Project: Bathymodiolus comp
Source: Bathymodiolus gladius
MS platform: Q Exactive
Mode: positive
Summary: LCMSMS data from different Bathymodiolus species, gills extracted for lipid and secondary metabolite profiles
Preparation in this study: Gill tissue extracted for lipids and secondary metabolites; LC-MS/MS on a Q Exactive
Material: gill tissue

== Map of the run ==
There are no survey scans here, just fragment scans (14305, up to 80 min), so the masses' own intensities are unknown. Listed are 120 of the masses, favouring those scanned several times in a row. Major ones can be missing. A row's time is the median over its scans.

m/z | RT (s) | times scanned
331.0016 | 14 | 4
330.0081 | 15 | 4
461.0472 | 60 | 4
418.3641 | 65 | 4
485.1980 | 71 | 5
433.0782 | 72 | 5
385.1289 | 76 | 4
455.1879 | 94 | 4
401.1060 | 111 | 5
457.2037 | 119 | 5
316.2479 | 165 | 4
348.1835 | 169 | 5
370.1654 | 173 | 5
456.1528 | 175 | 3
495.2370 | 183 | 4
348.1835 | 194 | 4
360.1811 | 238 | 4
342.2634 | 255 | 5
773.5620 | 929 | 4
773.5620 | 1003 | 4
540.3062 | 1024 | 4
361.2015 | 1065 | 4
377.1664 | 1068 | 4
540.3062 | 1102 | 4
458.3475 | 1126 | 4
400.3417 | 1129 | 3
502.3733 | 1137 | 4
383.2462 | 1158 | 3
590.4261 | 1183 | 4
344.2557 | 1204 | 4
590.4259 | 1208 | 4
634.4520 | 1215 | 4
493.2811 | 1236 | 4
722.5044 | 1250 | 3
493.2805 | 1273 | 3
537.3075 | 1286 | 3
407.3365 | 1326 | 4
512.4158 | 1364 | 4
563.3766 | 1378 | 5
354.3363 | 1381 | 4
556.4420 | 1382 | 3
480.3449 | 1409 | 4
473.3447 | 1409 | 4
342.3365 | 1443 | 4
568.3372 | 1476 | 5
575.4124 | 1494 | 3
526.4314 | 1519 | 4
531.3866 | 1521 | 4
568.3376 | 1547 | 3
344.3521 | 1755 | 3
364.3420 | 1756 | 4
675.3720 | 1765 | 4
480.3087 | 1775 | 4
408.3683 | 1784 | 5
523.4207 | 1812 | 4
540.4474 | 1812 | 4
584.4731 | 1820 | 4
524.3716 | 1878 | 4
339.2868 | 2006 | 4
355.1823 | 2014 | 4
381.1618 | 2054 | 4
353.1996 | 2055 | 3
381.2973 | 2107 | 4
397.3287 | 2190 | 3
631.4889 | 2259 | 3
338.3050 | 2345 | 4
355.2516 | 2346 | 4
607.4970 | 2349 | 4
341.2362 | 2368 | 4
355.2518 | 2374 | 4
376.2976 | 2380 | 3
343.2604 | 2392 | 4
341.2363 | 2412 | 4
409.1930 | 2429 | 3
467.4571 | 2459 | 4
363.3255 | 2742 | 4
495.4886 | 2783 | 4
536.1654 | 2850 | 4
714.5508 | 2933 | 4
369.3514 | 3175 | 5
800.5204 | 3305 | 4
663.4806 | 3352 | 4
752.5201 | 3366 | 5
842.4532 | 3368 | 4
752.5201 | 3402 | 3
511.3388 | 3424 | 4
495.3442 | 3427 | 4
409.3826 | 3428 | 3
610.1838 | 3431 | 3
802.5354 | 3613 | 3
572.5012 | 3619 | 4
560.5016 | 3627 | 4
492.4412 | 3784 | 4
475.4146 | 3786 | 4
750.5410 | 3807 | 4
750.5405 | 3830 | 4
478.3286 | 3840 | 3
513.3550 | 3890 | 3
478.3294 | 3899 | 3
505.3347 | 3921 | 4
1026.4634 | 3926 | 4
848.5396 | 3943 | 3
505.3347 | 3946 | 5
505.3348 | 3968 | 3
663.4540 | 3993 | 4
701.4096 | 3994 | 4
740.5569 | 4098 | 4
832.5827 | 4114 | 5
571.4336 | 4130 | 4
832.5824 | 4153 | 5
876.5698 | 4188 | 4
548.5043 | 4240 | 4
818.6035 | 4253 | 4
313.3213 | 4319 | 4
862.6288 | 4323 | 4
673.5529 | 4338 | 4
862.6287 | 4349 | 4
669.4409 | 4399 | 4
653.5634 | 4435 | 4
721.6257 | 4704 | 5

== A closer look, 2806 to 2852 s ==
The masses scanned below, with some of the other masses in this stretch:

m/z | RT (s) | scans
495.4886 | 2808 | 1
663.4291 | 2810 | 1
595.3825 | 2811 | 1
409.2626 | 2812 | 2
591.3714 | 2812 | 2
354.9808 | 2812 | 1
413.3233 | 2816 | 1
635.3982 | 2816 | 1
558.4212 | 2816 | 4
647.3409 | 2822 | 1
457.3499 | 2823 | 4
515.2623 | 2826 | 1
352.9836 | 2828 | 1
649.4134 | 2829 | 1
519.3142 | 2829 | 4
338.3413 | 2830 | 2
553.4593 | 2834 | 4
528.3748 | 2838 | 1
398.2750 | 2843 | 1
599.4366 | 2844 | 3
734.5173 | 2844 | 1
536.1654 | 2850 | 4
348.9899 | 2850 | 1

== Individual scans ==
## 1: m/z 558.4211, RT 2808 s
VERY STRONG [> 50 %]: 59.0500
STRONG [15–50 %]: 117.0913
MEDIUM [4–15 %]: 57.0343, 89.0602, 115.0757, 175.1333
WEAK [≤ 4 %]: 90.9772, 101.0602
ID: Tentatively PPG (9), CC(O)COC(C)COC(C)COC(C)COC(C)COC(C)COC(C)COC(C)COC(C)CO (C27H56O10, [M+NH4]+). (p = 0.58).
Structure candidates for C27H56O10 [M+NH4]+, most likely first:
0.58 PPG (9), CC(O)COC(C)COC(C)COC(C)COC(C)COC(C)COC(C)COC(C)COC(C)CO
0.42 something else
Fragment ions:
175.1333 = C9H19O3+
117.0913 = C6H13O2+
115.0757 = C6H11O2+
89.0602 = C4H9O2+
59.0500 = C3H7O+
57.0343 = C3H5O+

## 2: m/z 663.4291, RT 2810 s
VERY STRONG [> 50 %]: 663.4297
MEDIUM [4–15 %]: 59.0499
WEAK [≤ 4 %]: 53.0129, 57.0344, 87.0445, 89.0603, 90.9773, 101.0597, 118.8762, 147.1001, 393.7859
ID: Low-mass fragments fit 101.0597 C5H9O2+, 89.0603 C4H9O2+, 87.0445 C4H7O2+. Often a marker: 89.0603 (polyethylene glycol unit); isomers are possible.

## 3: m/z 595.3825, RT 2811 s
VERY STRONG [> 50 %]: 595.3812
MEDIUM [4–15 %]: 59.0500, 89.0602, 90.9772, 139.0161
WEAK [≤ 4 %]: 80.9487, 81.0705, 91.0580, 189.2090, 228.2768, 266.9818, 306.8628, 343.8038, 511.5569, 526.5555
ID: Low-mass fragments fit 89.0602 C4H9O2+, 81.0705 C6H9+. Often a marker: 89.0602 (polyethylene glycol unit); isomers are possible.

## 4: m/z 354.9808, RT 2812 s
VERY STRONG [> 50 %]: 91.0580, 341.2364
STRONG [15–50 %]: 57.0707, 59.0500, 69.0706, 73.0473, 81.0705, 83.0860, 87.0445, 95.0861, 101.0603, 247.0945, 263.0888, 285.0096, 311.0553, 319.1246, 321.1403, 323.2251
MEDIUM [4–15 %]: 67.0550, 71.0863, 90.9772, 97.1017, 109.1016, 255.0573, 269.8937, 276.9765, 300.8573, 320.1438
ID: Low-mass fragments fit 109.1016 C8H13+, 101.0603 C5H9O2+, 97.1017 C7H13+, 95.0861 C7H11+, 87.0445 C4H7O2+, 83.0860 C6H11+, 81.0705 C6H9+, 71.0863 C5H11+.

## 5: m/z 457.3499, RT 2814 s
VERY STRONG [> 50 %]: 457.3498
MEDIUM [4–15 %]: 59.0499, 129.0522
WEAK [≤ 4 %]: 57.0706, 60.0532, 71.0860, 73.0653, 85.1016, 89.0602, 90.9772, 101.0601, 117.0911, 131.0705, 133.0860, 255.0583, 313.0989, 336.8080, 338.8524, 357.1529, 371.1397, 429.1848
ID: Low-mass fragments fit 133.0860 C6H13O3+, 131.0705 C6H11O3+, 117.0911 C6H13O2+, 101.0601 C5H9O2+, 89.0602 C4H9O2+, 85.1016 C6H13+, 73.0653 C4H9O+, 71.0860 C5H11+. Often a marker: 133.0860 (polyethylene glycol unit), 89.0602 (polyethylene glycol unit); isomers are possible.

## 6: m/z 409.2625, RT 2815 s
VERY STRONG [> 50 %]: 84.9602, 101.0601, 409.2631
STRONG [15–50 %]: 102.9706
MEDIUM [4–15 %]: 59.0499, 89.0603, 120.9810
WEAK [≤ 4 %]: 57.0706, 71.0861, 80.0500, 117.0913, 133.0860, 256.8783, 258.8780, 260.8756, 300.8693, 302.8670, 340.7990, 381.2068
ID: Low-mass fragments fit 101.0601 C5H9O2+, 89.0603 C4H9O2+.

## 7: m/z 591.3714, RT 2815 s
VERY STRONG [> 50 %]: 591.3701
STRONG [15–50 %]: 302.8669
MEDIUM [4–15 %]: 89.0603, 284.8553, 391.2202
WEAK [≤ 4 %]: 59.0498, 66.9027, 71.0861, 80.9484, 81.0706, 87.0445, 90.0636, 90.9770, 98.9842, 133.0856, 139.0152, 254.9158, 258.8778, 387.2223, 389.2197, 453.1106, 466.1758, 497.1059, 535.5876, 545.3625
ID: Low-mass fragments fit 89.0603 C4H9O2+, 87.0445 C4H7O2+, 81.0706 C6H9+, 71.0861 C5H11+, 59.0498 C3H7O+. Often a marker: 89.0603 (polyethylene glycol unit); isomers are possible.

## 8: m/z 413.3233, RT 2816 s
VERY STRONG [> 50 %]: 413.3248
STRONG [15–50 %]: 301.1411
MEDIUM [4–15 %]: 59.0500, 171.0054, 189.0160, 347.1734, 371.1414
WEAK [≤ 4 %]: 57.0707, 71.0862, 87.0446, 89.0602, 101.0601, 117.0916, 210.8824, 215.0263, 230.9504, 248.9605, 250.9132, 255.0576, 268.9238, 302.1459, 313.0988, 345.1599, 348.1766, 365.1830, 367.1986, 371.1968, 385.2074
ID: Low-mass fragments fit 117.0916 C6H13O2+, 101.0601 C5H9O2+, 87.0446 C4H7O2+, 71.0862 C5H11+.

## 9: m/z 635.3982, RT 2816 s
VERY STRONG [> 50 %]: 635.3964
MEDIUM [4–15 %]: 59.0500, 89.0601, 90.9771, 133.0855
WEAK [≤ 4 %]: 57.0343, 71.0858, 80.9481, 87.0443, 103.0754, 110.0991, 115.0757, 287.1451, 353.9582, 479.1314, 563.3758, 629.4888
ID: Low-mass fragments fit 115.0757 C6H11O2+, 103.0754 C5H11O2+, 89.0601 C4H9O2+, 87.0443 C4H7O2+, 71.0858 C5H11+. Often a marker: 89.0601 (polyethylene glycol unit); isomers are possible.

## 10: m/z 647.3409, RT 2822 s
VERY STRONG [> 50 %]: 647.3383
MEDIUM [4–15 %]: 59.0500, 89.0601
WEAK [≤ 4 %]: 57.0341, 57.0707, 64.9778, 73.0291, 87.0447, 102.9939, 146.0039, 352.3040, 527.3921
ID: Low-mass fragments fit 89.0601 C4H9O2+, 87.0447 C4H7O2+, 73.0291 C3H5O2+, 57.0341 C3H5O+. Often a marker: 89.0601 (polyethylene glycol unit); isomers are possible.

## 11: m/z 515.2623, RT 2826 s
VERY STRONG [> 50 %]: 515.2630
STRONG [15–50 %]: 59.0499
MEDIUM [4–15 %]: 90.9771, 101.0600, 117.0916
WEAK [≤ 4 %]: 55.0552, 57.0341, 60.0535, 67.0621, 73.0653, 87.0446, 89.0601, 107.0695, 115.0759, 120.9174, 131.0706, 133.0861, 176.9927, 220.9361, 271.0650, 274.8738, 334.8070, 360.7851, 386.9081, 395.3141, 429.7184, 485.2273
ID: Low-mass fragments fit 133.0861 C6H13O3+, 131.0706 C6H11O3+, 117.0916 C6H13O2+, 115.0759 C6H11O2+, 101.0600 C5H9O2+, 89.0601 C4H9O2+, 57.0341 C3H5O+.

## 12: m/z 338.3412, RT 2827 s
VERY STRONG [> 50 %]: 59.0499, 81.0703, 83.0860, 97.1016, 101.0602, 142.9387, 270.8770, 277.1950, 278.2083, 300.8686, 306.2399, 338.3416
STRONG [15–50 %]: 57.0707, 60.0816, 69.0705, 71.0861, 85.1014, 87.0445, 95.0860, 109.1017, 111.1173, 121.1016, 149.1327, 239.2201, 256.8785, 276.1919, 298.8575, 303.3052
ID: Ion formula C22H44NO+; adduct and structure open.

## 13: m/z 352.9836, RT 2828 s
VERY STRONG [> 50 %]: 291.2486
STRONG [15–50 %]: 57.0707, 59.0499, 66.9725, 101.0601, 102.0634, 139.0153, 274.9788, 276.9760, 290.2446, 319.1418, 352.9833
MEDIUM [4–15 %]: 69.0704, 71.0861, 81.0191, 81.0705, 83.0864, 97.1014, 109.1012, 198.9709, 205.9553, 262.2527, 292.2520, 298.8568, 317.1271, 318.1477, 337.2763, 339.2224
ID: Low-mass fragments fit 101.0601 C5H9O2+, 97.1014 C7H13+, 81.0705 C6H9+, 71.0861 C5H11+.

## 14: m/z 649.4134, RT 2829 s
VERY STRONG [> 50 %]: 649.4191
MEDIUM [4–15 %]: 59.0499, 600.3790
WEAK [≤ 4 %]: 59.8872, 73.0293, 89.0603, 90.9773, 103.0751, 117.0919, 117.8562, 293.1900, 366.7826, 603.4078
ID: Low-mass fragments fit 117.0919 C6H13O2+, 89.0603 C4H9O2+. Often a marker: 89.0603 (polyethylene glycol unit); isomers are possible.

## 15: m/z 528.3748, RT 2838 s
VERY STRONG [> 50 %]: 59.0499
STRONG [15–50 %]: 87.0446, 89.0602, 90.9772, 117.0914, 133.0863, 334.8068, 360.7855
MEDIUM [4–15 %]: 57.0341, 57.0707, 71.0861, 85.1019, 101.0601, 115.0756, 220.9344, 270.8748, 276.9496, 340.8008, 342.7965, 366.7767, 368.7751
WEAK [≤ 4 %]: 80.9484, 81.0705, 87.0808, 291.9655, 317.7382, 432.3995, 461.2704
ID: Low-mass fragments fit 133.0863 C6H13O3+, 117.0914 C6H13O2+, 101.0601 C5H9O2+, 89.0602 C4H9O2+, 87.0446 C4H7O2+, 71.0861 C5H11+, 57.0341 C3H5O+. Often a marker: 133.0863 (polyethylene glycol unit), 89.0602 (polyethylene glycol unit); isomers are possible.

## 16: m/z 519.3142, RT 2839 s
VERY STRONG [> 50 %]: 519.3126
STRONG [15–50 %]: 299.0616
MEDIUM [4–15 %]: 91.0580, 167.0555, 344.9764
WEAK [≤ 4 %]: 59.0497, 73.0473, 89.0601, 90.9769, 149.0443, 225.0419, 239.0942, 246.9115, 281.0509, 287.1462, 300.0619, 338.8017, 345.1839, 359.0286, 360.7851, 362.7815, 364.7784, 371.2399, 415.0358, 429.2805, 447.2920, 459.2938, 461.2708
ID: Reads as siloxane background ion. (p = 0.95)

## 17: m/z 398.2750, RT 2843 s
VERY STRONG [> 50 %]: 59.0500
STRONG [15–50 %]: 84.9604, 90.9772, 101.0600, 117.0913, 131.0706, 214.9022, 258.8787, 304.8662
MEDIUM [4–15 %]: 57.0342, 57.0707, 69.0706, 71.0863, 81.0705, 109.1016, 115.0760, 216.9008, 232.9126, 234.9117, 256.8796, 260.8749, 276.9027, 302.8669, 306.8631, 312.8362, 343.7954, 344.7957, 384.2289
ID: C18H40NO8+; most likely C18H36O8 as [M+NH4]+. No structure assigned. (p = 0.96).
Fragment ions:
131.0706 = C6H11O3+
117.0913 = C6H13O2+
115.0760 = C6H11O2+
109.1016 = C8H13+
101.0600 = C5H9O2+
81.0705 = C6H9+
71.0863 = C5H11+
69.0706 = C5H9+
59.0500 = C3H7O+
57.0707 = C4H9+
57.0342 = C3H5O+

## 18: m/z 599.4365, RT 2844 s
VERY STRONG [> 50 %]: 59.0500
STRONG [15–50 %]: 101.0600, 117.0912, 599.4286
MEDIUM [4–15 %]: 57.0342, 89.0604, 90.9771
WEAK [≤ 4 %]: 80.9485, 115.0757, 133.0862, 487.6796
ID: [M+H]+ of C30H62O11; a weak lead is CC(O)COC(C)COC(C)COC(C)COC(C)COCC(C)OCC(C)OCC(C)OCC(C)OCC(C)O or something close to it. (p = 0.52).
Fragment ions:
117.0912 = C6H13O2+
101.0600 = C5H9O2+
89.0604 = C4H9O2+
59.0500 = C3H7O+
57.0342 = C3H5O+

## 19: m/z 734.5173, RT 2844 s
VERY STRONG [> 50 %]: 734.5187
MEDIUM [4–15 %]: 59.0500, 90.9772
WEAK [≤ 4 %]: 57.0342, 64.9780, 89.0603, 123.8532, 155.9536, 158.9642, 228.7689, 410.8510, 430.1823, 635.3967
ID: Tentatively the lipid HexCer 34:3;O3 (C40H73NO9, [M+Na]+). This ion alone may not settle the call. (p = 0.57).
Fragment ions:
734.5187 = C40H73NNaO9+ precursor
59.0500 = C3H7O+
57.0342 = C3H5O+

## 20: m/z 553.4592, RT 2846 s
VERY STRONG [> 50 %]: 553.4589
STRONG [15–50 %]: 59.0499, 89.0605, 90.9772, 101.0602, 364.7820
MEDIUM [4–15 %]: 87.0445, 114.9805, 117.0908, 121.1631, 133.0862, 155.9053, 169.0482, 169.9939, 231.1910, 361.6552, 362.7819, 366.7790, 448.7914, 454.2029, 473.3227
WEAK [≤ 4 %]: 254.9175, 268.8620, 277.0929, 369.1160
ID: Low-mass fragments fit 133.0862 C6H13O3+, 101.0602 C5H9O2+, 89.0605 C4H9O2+, 87.0445 C4H7O2+. Often a marker: 133.0862 (polyethylene glycol unit), 89.0605 (polyethylene glycol unit); isomers are possible.

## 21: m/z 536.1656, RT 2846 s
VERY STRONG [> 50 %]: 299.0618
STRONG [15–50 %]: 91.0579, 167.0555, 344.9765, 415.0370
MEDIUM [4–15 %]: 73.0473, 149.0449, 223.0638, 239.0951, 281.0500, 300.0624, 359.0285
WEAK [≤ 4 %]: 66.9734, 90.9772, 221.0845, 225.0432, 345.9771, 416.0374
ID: Reads as siloxane background ion. (p = 0.95)

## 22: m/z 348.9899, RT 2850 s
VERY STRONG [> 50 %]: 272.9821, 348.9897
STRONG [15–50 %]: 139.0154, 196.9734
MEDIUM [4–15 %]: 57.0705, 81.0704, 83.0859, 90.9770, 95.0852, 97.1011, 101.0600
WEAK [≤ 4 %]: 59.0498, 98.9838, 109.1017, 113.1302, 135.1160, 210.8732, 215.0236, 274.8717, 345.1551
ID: [M+Na]+ of C9H18Cl3O4P; probably Tris(1-chloro-2-propyl)phosphate, CC(CCl)OP(=O)(OC(C)CCl)OC(C)CCl or a near isomer. (p = 0.74).
Structure candidates for C9H18Cl3O4P [M+Na]+, most likely first:
0.29 Tris(1-chloro-2-propyl)phosphate, CC(CCl)OP(=O)(OC(C)CCl)OC(C)CCl
0.05 Tris(3-chloropropyl) phosphate, O=P(OCCCCl)(OCCCCl)OCCCCl
0.04 bis(1-chloropropan-2-yl) 2-chloropropyl phosphate, CC(Cl)COP(=O)(OC(C)CCl)OC(C)CCl
0.03 Tris(2-chloropropyl) phosphate, CC(Cl)COP(=O)(OCC(C)Cl)OCC(C)Cl
0.59 something else
Fragment ions:
348.9897 = C9H18Cl3NaO4P+ precursor
272.9821 = C6H13Cl2NaO4P+ (loss of C3H5Cl)
97.1011 = C7H13+
95.0852 = C7H11+
83.0859 = C6H11+
81.0704 = C6H9+
57.0705 = C4H9+

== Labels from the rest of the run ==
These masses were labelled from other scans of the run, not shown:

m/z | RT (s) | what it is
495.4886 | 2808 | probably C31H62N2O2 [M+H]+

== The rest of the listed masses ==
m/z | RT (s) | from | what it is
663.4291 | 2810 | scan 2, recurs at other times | no label (perhaps background, or a peak's tail)
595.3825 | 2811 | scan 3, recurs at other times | no label (perhaps background, or a peak's tail)
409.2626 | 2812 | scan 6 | no label
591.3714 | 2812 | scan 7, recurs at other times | no label (perhaps background, or a peak's tail)
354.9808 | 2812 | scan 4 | no label
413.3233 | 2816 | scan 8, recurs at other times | no label (perhaps background, or a peak's tail)
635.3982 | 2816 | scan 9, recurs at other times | no label (perhaps background, or a peak's tail)
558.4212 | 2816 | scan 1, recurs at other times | tentatively PPG (9), C27H56O10 [M+NH4]+, usually a lab contaminant (perhaps background, or a peak's tail)
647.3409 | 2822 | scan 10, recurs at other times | no label (perhaps background, or a peak's tail)
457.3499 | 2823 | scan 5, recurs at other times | no label (perhaps background, or a peak's tail)
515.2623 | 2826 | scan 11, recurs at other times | no label (perhaps background, or a peak's tail)
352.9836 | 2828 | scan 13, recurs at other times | no label (perhaps background, or a peak's tail)
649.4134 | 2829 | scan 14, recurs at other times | no label (perhaps background, or a peak's tail)
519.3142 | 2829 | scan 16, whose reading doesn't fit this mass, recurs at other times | no label (perhaps background, or a peak's tail)
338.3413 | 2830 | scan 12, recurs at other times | probably C22H44NO+ (perhaps background, or a peak's tail)
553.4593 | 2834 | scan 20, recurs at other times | no label (perhaps background, or a peak's tail)
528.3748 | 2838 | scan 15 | no label
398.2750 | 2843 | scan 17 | probably C18H36O8 [M+NH4]+
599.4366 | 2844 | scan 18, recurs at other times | tentatively CC(O)COC(C)COC(C)COC(C)COC(C)COCC(C)OCC(C)OCC(C)OCC(C)OCC(C)O or an isomer, C30H62O11 [M+H]+, usually a lab contaminant (perhaps background, or a peak's tail)
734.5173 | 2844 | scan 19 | tentatively HexCer 34:3;O3, C40H73NO9 [M+Na]+
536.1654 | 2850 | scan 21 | probably a siloxane background ion
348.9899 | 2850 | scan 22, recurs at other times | likely Tris(1-chloro-2-propyl)phosphate or an isomer, C9H18Cl3O4P [M+Na]+, usually a lab contaminant (perhaps background, or a peak's tail)